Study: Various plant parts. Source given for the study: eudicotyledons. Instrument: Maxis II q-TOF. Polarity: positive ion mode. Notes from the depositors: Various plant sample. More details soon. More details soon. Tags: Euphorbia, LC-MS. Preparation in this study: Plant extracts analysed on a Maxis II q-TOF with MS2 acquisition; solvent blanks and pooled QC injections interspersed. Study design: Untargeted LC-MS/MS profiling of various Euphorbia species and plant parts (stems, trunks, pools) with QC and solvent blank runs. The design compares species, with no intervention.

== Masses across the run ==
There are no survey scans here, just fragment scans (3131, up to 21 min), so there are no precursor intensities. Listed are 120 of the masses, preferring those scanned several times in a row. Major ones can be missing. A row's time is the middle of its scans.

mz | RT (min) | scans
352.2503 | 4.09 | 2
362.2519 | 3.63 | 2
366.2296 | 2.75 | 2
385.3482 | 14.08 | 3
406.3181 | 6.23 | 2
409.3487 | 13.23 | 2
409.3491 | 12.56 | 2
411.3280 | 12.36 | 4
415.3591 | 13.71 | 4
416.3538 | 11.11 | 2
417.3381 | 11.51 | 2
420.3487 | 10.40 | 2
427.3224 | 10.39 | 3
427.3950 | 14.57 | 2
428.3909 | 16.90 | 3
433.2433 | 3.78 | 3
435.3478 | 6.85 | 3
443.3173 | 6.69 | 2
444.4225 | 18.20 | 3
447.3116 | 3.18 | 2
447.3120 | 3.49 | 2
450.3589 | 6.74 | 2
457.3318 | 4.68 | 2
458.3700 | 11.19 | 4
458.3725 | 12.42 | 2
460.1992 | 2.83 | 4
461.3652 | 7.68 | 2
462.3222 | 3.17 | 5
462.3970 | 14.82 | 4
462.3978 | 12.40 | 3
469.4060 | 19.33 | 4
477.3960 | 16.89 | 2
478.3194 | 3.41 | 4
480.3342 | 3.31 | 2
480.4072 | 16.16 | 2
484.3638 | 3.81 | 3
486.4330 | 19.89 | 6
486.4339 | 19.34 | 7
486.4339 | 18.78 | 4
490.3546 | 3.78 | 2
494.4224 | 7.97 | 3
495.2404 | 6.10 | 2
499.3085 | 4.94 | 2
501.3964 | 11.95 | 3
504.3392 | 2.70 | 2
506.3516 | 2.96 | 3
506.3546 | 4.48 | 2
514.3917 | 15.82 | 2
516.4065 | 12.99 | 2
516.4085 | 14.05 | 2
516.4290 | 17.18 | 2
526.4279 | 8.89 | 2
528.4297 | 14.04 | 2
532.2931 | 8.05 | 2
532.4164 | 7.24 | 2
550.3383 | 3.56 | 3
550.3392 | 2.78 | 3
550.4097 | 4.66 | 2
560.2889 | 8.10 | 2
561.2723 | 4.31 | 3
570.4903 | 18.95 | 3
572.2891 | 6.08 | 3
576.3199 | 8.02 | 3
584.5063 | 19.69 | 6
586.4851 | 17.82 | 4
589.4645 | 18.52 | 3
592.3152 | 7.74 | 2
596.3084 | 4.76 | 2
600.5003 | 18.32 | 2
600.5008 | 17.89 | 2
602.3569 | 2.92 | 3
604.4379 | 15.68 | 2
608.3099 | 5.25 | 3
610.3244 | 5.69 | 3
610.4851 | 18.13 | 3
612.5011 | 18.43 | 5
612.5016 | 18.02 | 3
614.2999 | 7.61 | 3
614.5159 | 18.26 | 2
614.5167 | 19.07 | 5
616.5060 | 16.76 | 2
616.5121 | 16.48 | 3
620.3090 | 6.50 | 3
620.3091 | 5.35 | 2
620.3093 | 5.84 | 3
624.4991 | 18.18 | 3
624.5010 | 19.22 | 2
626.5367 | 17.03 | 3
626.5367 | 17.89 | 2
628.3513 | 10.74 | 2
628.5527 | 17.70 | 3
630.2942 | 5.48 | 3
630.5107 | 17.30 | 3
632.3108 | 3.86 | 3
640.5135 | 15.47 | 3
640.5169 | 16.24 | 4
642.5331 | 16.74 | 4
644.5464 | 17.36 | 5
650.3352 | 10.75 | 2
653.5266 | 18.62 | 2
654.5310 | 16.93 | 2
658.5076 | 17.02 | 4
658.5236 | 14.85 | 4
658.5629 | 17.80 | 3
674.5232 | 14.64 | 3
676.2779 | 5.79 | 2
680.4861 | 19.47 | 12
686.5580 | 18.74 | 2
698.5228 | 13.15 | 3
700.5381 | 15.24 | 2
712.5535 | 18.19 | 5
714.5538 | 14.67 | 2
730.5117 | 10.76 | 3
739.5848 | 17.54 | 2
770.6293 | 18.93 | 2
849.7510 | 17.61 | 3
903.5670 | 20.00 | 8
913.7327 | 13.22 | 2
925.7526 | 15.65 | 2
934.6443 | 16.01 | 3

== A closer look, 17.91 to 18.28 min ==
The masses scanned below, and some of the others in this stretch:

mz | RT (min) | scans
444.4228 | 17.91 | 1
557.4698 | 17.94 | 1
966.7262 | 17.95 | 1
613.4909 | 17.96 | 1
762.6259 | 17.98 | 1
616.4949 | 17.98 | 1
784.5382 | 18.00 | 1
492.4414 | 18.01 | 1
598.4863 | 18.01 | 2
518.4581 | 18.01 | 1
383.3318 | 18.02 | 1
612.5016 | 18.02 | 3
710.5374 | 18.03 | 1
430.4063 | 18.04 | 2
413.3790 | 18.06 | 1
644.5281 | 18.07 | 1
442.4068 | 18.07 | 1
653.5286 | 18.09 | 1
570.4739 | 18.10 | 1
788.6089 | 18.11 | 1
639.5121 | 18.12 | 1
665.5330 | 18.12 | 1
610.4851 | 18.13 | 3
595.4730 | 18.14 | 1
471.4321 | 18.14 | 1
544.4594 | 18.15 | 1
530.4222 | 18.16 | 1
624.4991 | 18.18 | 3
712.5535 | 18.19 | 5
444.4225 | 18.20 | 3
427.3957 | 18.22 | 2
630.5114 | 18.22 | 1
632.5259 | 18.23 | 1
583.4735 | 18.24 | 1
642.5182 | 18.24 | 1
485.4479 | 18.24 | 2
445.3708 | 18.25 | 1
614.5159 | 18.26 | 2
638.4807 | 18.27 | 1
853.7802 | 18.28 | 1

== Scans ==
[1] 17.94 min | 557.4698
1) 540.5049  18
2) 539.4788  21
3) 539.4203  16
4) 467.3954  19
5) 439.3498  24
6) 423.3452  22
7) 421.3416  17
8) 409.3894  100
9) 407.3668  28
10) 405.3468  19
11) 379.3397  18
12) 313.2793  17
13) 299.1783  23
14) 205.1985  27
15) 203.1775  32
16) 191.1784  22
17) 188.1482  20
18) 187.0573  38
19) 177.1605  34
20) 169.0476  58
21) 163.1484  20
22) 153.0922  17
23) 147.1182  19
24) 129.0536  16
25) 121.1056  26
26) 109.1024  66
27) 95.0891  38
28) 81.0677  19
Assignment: Unassigned.

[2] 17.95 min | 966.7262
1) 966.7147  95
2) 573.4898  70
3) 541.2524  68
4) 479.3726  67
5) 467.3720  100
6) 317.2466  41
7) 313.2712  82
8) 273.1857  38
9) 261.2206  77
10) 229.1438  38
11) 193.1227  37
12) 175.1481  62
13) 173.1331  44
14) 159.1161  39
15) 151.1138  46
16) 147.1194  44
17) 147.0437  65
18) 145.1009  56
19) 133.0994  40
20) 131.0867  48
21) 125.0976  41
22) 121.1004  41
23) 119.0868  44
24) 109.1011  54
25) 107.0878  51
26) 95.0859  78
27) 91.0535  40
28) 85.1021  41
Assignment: Ion formula probably C55H100NO12+.
Peak formulas, by exact mass: 966.7147: C55H100NO12+ precursor; 573.4898: C37H65O4+; 541.2524: C26H39NO11+•; 479.3726: C29H51O5+; 467.3720: C28H51O5+; 317.2466: C21H33O2+; 273.1857: C18H25O2+; 261.2206: C18H29O+; 229.1438: C12H21O4+; 193.1227: C12H17O2+; 173.1331: C13H17+; 159.1161: C12H15+; 147.0437: C9H7O2+; 145.1009: C11H13+; 109.1011: C8H13+; 95.0859: C7H11+; 91.0535: C7H7+; 85.1021: C6H13+

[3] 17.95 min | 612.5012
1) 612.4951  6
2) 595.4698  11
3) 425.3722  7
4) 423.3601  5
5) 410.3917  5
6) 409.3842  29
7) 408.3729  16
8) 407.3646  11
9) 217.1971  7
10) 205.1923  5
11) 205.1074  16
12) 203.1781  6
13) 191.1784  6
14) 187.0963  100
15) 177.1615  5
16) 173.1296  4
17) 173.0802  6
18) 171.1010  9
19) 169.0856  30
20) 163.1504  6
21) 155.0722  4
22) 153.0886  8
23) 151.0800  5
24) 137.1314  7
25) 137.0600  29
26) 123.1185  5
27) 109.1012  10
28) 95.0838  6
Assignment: Likely formula C39H62O4 ([M+NH4]+, ion C39H66NO4+).
Peak formulas, by exact mass: 612.4951: C39H66NO4+ precursor; 595.4698: C39H63O4+ loss of NH3; 423.3601: C30H47O+ loss of C9H19NO3; 409.3842: C30H49+; 408.3729: C30H48+•; 187.0963: C9H15O4+; 173.0802: C8H13O4+; 171.1010: C9H15O3+; 169.0856: C9H13O3+; 137.0600: C8H9O2+; 109.1012: C8H13+

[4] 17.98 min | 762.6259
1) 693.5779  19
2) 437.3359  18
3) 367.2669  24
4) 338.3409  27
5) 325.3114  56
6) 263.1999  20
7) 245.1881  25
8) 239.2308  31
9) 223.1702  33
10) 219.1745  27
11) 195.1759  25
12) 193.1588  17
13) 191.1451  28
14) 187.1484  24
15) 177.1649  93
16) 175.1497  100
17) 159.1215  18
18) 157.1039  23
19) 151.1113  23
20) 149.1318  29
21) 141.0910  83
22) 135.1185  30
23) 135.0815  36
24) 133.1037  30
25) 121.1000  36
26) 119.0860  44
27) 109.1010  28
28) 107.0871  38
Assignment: By mass alone: 119.0860 C9H11+, 109.1010 C8H13+.

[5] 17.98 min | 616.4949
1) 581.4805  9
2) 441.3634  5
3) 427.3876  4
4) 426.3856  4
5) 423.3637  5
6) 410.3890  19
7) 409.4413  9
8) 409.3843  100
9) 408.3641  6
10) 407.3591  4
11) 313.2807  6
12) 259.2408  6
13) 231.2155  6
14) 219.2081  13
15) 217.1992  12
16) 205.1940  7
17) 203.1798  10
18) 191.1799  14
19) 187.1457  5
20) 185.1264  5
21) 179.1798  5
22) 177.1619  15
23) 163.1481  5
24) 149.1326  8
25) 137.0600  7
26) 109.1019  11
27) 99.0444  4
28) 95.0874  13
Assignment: Ion formula probably C38H66NO5+.
Peak formulas, by exact mass: 423.3637: C30H47O+ loss of C8H19NO4; 409.4413: C28H57O+; 409.3843: C30H49+; 408.3641: C29H46N+; 259.2408: C19H31+; 205.1940: C15H25+; 179.1798: C13H23+; 137.0600: C8H9O2+; 109.1019: C8H13+; 99.0444: C5H7O2+

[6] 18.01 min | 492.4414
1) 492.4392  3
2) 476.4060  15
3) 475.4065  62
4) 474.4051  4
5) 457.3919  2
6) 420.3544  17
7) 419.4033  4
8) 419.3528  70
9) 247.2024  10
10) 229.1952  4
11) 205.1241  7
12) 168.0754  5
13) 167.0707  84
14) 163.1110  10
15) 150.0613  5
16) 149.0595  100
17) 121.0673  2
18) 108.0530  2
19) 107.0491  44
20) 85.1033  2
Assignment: Tentatively octadecyl 3-(3-tert-butyl-4-hydroxyphenyl)propanoate, CCCCCCCCCCCCCCCCCCOC(=O)CCc1ccc(O)c(C(C)(C)C)c1 or a related isomer (C31H54O3, [M+NH4]+).
Peak formulas, by exact mass: 492.4392: C31H58NO3+ precursor; 419.3528: C27H47O3+ loss of C4H11N; 229.1952: C17H25+; 167.0707: C9H11O3+; 163.1110: C11H15O+; 149.0595: C9H9O2+; 107.0491: C7H7O+

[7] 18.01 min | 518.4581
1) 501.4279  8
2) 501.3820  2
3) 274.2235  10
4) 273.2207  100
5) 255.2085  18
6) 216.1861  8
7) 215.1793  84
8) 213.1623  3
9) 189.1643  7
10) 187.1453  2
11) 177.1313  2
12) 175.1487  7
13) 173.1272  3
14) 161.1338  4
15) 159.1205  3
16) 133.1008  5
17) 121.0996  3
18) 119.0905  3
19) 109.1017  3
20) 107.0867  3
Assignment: Ion formula probably C33H60NO3+.
Peak formulas, by exact mass: 501.4279: C33H57O3+ loss of NH3; 273.2207: C19H29O+; 215.1793: C16H23+

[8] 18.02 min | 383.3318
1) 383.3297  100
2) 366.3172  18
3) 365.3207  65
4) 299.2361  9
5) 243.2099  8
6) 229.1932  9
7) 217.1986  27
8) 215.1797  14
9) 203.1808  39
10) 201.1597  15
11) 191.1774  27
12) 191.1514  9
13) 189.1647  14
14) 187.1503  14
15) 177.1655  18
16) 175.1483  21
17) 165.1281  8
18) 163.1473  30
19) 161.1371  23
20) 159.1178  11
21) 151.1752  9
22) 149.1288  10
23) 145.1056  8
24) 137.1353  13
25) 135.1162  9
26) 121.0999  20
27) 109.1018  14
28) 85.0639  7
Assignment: The ion is C27H43O+.

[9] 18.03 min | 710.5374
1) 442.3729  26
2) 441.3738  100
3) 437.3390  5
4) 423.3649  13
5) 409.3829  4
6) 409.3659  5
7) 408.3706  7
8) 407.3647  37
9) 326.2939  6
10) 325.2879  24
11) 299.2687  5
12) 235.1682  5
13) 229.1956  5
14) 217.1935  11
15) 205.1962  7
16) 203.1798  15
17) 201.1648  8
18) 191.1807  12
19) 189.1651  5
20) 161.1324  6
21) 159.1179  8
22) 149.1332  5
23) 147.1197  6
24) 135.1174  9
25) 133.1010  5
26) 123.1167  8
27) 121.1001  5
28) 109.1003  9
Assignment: Ion formula probably C44H72NO6+.
Peak formulas, by exact mass: 441.3738: C30H49O2+; 437.3390: C30H45O2+; 409.3829: C30H49+; 409.3659: C26H49O3+; 407.3647: C30H47+; 325.2879: C24H37+; 235.1682: C15H23O2+; 229.1956: C17H25+; 205.1962: C15H25+; 201.1648: C15H21+; 109.1003: C8H13+

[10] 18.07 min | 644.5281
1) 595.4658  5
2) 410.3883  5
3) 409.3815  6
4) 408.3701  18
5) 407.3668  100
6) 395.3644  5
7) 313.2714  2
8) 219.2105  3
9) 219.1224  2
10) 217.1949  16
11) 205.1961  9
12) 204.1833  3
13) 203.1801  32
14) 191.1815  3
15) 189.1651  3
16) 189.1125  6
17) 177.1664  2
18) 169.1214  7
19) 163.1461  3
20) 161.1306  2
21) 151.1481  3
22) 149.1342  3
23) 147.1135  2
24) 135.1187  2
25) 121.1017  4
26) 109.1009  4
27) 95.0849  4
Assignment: Ion formula probably C40H70NO5+.
Peak formulas, by exact mass: 409.3815: C30H49+; 407.3668: C30H47+; 217.1949: C16H25+; 205.1961: C15H25+; 189.1125: C9H17O4+; 169.1214: C10H17O2+; 109.1009: C8H13+

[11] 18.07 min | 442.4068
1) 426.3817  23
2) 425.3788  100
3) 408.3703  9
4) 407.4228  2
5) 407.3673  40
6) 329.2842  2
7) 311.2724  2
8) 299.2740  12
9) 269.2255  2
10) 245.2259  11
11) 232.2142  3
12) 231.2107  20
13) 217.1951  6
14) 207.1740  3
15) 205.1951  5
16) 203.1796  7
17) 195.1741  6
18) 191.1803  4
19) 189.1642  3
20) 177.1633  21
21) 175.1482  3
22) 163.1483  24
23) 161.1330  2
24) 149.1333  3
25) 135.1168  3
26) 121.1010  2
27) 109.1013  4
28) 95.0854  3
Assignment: Likely formula C30H48O ([M+NH4]+, ion C30H52NO+). A better scan would help confirm this.
Peak formulas, by exact mass: 425.3788: C30H49O+ loss of NH3; 407.3673: C30H47+ loss of H2O + NH3; 299.2740: C22H35+ loss of C8H17NO; 245.2259: C18H29+ loss of C12H23NO; 231.2107: C17H27+; 217.1951: C16H25+; 205.1951: C15H25+; 195.1741: C13H23O+; 177.1633: C13H21+

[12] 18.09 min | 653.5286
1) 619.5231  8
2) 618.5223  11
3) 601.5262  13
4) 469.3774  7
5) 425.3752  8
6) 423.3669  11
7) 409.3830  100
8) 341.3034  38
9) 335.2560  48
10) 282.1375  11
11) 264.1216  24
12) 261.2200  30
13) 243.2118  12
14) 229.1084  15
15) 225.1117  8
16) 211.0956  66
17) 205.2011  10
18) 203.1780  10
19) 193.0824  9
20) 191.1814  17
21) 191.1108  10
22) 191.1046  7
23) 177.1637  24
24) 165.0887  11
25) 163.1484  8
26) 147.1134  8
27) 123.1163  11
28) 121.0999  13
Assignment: Ion formula probably C41H69N2O4+. Another ion of the same compound would help confirm this.
Peak formulas, by exact mass: 469.3774: C30H49N2O2+ loss of C11H20O2; 409.3830: C30H49+; 341.3034: C21H41O3+; 335.2560: C21H35O3+; 282.1375: C17H18N2O2+•; 264.1216: C14H18NO4+; 261.2200: C18H29O+; 243.2118: C18H27+; 229.1084: C14H15NO2+•; 225.1117: C12H17O4+; 211.0956: C11H15O4+; 177.1637: C13H21+; 147.1134: C6H15N2O2+

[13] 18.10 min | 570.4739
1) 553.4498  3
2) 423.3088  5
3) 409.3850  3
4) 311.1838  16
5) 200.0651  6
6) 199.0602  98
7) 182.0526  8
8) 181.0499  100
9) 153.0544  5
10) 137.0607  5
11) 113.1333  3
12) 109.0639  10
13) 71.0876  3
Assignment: Likely formula C33H60O6 ([M+NH4]+, ion C33H64NO6+).
Peak formulas, by exact mass: 311.1838: C17H27O5+; 199.0602: C9H11O5+; 181.0499: C9H9O4+; 153.0544: C8H9O3+; 137.0607: C8H9O2+; 109.0639: C7H9O+
Candidates for C33H60O6 [M+NH4]+, with the chance of each: 0.16 tris(2-ethylhexyl) cyclohexane-1,2,4-tricarboxylate, CCCCC(CC)COC(=O)C1CCC(C(=O)OCC(CC)CCCC)C(C(=O)OCC(CC)CCCC)C1; 0.10 tris(2-ethylhexyl) cyclohexane-1,2,3-tricarboxylate, CCCCC(CC)COC(=O)C1CCCC(C(=O)OCC(CC)CCCC)C1C(=O)OCC(CC)CCCC; 0.07 tris(2-ethylhexyl) cyclohexane-1,3,5-tricarboxylate, CCCCC(CC)COC(=O)C1CC(C(=O)OCC(CC)CCCC)CC(C(=O)OCC(CC)CCCC)C1; 0.05 trioctyl cyclohexane-1,3,5-tricarboxylate, CCCCCCCCOC(=O)C1CC(C(=O)OCCCCCCCC)CC(C(=O)OCCCCCCCC)C1; 0.04 tris(6-methylheptyl) cyclohexane-1,3,5-tricarboxylate, CC(C)CCCCCOC(=O)C1CC(C(=O)OCCCCCC(C)C)CC(C(=O)OCCCCCC(C)C)C1; 0.58 not listed

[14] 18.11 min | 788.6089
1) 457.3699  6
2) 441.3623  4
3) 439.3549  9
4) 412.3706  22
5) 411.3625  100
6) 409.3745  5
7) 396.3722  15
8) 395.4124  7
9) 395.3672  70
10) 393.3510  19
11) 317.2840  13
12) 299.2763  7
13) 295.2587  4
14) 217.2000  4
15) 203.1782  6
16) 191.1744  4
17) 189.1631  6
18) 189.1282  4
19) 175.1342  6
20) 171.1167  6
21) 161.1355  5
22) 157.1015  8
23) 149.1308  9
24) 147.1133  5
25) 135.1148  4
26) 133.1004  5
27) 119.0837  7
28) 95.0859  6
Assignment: By mass alone: 171.1167 C13H15+, 157.1015 C12H13+, 95.0859 C7H11+.

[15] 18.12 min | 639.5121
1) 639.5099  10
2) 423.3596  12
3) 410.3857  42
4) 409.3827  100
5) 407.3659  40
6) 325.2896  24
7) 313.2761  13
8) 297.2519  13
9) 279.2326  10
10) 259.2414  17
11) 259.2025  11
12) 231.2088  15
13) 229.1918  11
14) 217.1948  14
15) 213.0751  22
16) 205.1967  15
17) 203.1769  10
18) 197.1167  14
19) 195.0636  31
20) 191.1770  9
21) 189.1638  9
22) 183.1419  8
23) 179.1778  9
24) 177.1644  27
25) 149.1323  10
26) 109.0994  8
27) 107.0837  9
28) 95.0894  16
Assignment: Not annotated.

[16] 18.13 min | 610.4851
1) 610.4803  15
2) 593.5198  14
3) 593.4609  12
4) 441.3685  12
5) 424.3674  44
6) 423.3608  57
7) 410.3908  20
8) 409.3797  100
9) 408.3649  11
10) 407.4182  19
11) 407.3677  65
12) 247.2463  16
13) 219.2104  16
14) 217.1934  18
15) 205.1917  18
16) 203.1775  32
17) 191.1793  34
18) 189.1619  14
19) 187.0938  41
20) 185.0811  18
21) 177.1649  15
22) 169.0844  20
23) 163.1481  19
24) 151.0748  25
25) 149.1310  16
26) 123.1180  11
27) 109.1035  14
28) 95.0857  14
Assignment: Ion formula probably C39H64NO4+.

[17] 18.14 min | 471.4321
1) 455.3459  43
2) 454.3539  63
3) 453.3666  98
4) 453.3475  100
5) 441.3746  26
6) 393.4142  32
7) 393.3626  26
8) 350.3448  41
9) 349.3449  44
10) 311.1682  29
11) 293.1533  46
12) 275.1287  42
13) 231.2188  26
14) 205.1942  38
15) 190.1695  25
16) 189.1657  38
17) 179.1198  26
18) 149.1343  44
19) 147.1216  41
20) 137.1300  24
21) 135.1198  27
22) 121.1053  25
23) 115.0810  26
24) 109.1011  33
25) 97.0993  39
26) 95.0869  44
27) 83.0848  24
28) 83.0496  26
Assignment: By mass alone: 109.1011 C8H13+, 83.0848 C6H11+, 83.0496 C5H7O+.

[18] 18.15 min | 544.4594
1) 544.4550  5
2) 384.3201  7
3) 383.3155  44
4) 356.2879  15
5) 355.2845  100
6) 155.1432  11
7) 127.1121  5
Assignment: Likely formula C31H58O6 ([M+NH4]+, ion C31H62NO6+). Likely class: Glycerolipids.
Peak formulas, by exact mass: 544.4550: C31H62NO6+ precursor; 383.3155: C23H43O4+ loss of C8H19NO2; 355.2845: C21H39O4+ loss of C10H23NO2; 155.1432: C10H19O+; 127.1121: C8H15O+

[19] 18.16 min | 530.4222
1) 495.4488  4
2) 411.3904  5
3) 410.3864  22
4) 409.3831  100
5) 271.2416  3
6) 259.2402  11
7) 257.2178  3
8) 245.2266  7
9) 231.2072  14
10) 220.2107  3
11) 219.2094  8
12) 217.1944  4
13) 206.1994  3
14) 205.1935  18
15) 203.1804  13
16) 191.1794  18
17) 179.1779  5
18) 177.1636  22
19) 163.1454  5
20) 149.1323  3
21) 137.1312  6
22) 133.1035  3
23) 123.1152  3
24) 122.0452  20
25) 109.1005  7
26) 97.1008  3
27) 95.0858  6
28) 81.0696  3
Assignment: Likely formula C33H52O4 ([M+NH4]+, ion C33H56NO4+). Likely class: Prenol lipids.
Peak formulas, by exact mass: 409.3831: C30H49+ loss of C3H7NO4; 245.2266: C18H29+; 219.2094: C16H27+; 177.1636: C13H21+; 109.1005: C8H13+; 95.0858: C7H11+

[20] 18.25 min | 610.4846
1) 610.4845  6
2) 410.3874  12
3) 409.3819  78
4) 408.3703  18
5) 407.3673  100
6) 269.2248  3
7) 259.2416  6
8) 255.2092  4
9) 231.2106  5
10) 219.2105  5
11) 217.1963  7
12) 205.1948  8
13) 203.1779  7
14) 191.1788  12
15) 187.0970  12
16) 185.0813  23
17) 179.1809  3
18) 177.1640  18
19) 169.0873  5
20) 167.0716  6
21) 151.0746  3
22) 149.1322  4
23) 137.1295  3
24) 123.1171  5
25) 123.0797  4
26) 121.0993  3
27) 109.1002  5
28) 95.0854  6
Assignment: Likely formula C39H60O4 ([M+NH4]+, ion C39H64NO4+).
Peak formulas, by exact mass: 610.4845: C39H64NO4+ precursor; 409.3819: C30H49+; 407.3673: C30H47+; 259.2416: C19H31+; 231.2106: C17H27+; 219.2105: C16H27+; 217.1963: C16H25+; 205.1948: C15H25+; 187.0970: C9H15O4+; 185.0813: C9H13O4+; 177.1640: C13H21+; 109.1002: C8H13+; 95.0854: C7H11+

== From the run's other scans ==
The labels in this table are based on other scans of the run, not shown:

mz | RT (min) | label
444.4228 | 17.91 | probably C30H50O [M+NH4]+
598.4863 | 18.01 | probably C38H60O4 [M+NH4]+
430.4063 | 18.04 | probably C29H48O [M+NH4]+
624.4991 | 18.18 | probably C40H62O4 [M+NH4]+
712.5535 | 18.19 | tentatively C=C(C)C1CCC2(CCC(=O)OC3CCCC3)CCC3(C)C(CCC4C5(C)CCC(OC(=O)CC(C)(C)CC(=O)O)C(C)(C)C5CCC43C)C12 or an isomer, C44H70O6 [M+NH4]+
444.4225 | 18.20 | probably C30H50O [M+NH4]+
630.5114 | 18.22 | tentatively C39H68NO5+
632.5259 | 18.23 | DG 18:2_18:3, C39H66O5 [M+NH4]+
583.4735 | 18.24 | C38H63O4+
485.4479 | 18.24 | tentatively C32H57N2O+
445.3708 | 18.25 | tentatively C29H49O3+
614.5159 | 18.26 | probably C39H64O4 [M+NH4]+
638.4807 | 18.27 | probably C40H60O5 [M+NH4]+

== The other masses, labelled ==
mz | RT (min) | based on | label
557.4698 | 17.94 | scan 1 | no label
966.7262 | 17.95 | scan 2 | tentatively C55H100NO12+
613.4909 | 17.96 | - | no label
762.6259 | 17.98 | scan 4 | no label
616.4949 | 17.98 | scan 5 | tentatively C38H66NO5+
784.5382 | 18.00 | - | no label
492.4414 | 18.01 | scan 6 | tentatively octadecyl 3-(3-tert-butyl-4-hydroxyphenyl)propanoate or an isomer, C31H54O3 [M+NH4]+, usually a lab contaminant
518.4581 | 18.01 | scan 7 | tentatively C33H60NO3+
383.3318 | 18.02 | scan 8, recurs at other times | probably C27H43O+ (perhaps background, or a peak's tail)
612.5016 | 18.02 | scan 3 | probably C39H62O4 [M+NH4]+
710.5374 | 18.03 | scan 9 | tentatively C44H72NO6+
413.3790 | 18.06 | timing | probably [M+H]+ of the molecule that gives 430.4063 (C29H48O)
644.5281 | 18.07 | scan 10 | tentatively C40H70NO5+
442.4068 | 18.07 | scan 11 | probably C30H48O [M+NH4]+
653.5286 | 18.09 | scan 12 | tentatively C41H69N2O4+
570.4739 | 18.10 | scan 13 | probably C33H60O6 [M+NH4]+
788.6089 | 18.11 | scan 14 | no label
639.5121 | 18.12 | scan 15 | no label
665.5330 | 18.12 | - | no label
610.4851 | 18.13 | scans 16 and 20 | probably C39H60O4 [M+NH4]+
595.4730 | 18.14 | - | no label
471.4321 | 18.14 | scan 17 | no label
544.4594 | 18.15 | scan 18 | probably C31H58O6 [M+NH4]+
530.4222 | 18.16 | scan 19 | probably C33H52O4 [M+NH4]+
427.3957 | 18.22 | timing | probably [M+H]+ of the molecule that gives 444.4225 (C30H50O)
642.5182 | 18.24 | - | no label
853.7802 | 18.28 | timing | probably [2M+H]+ of the molecule that gives 444.4225 (C30H50O)

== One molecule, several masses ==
- At 18.04 min, 2 masses probably come from one molecule, C29H48O: 430.4063 [M+NH4]+ and 413.3790 [M+H]+.
- At 18.20 min, 3 masses probably come from one molecule, C30H50O: 444.4225 [M+NH4]+, 427.3957 [M+H]+ and 853.7802 [2M+H]+.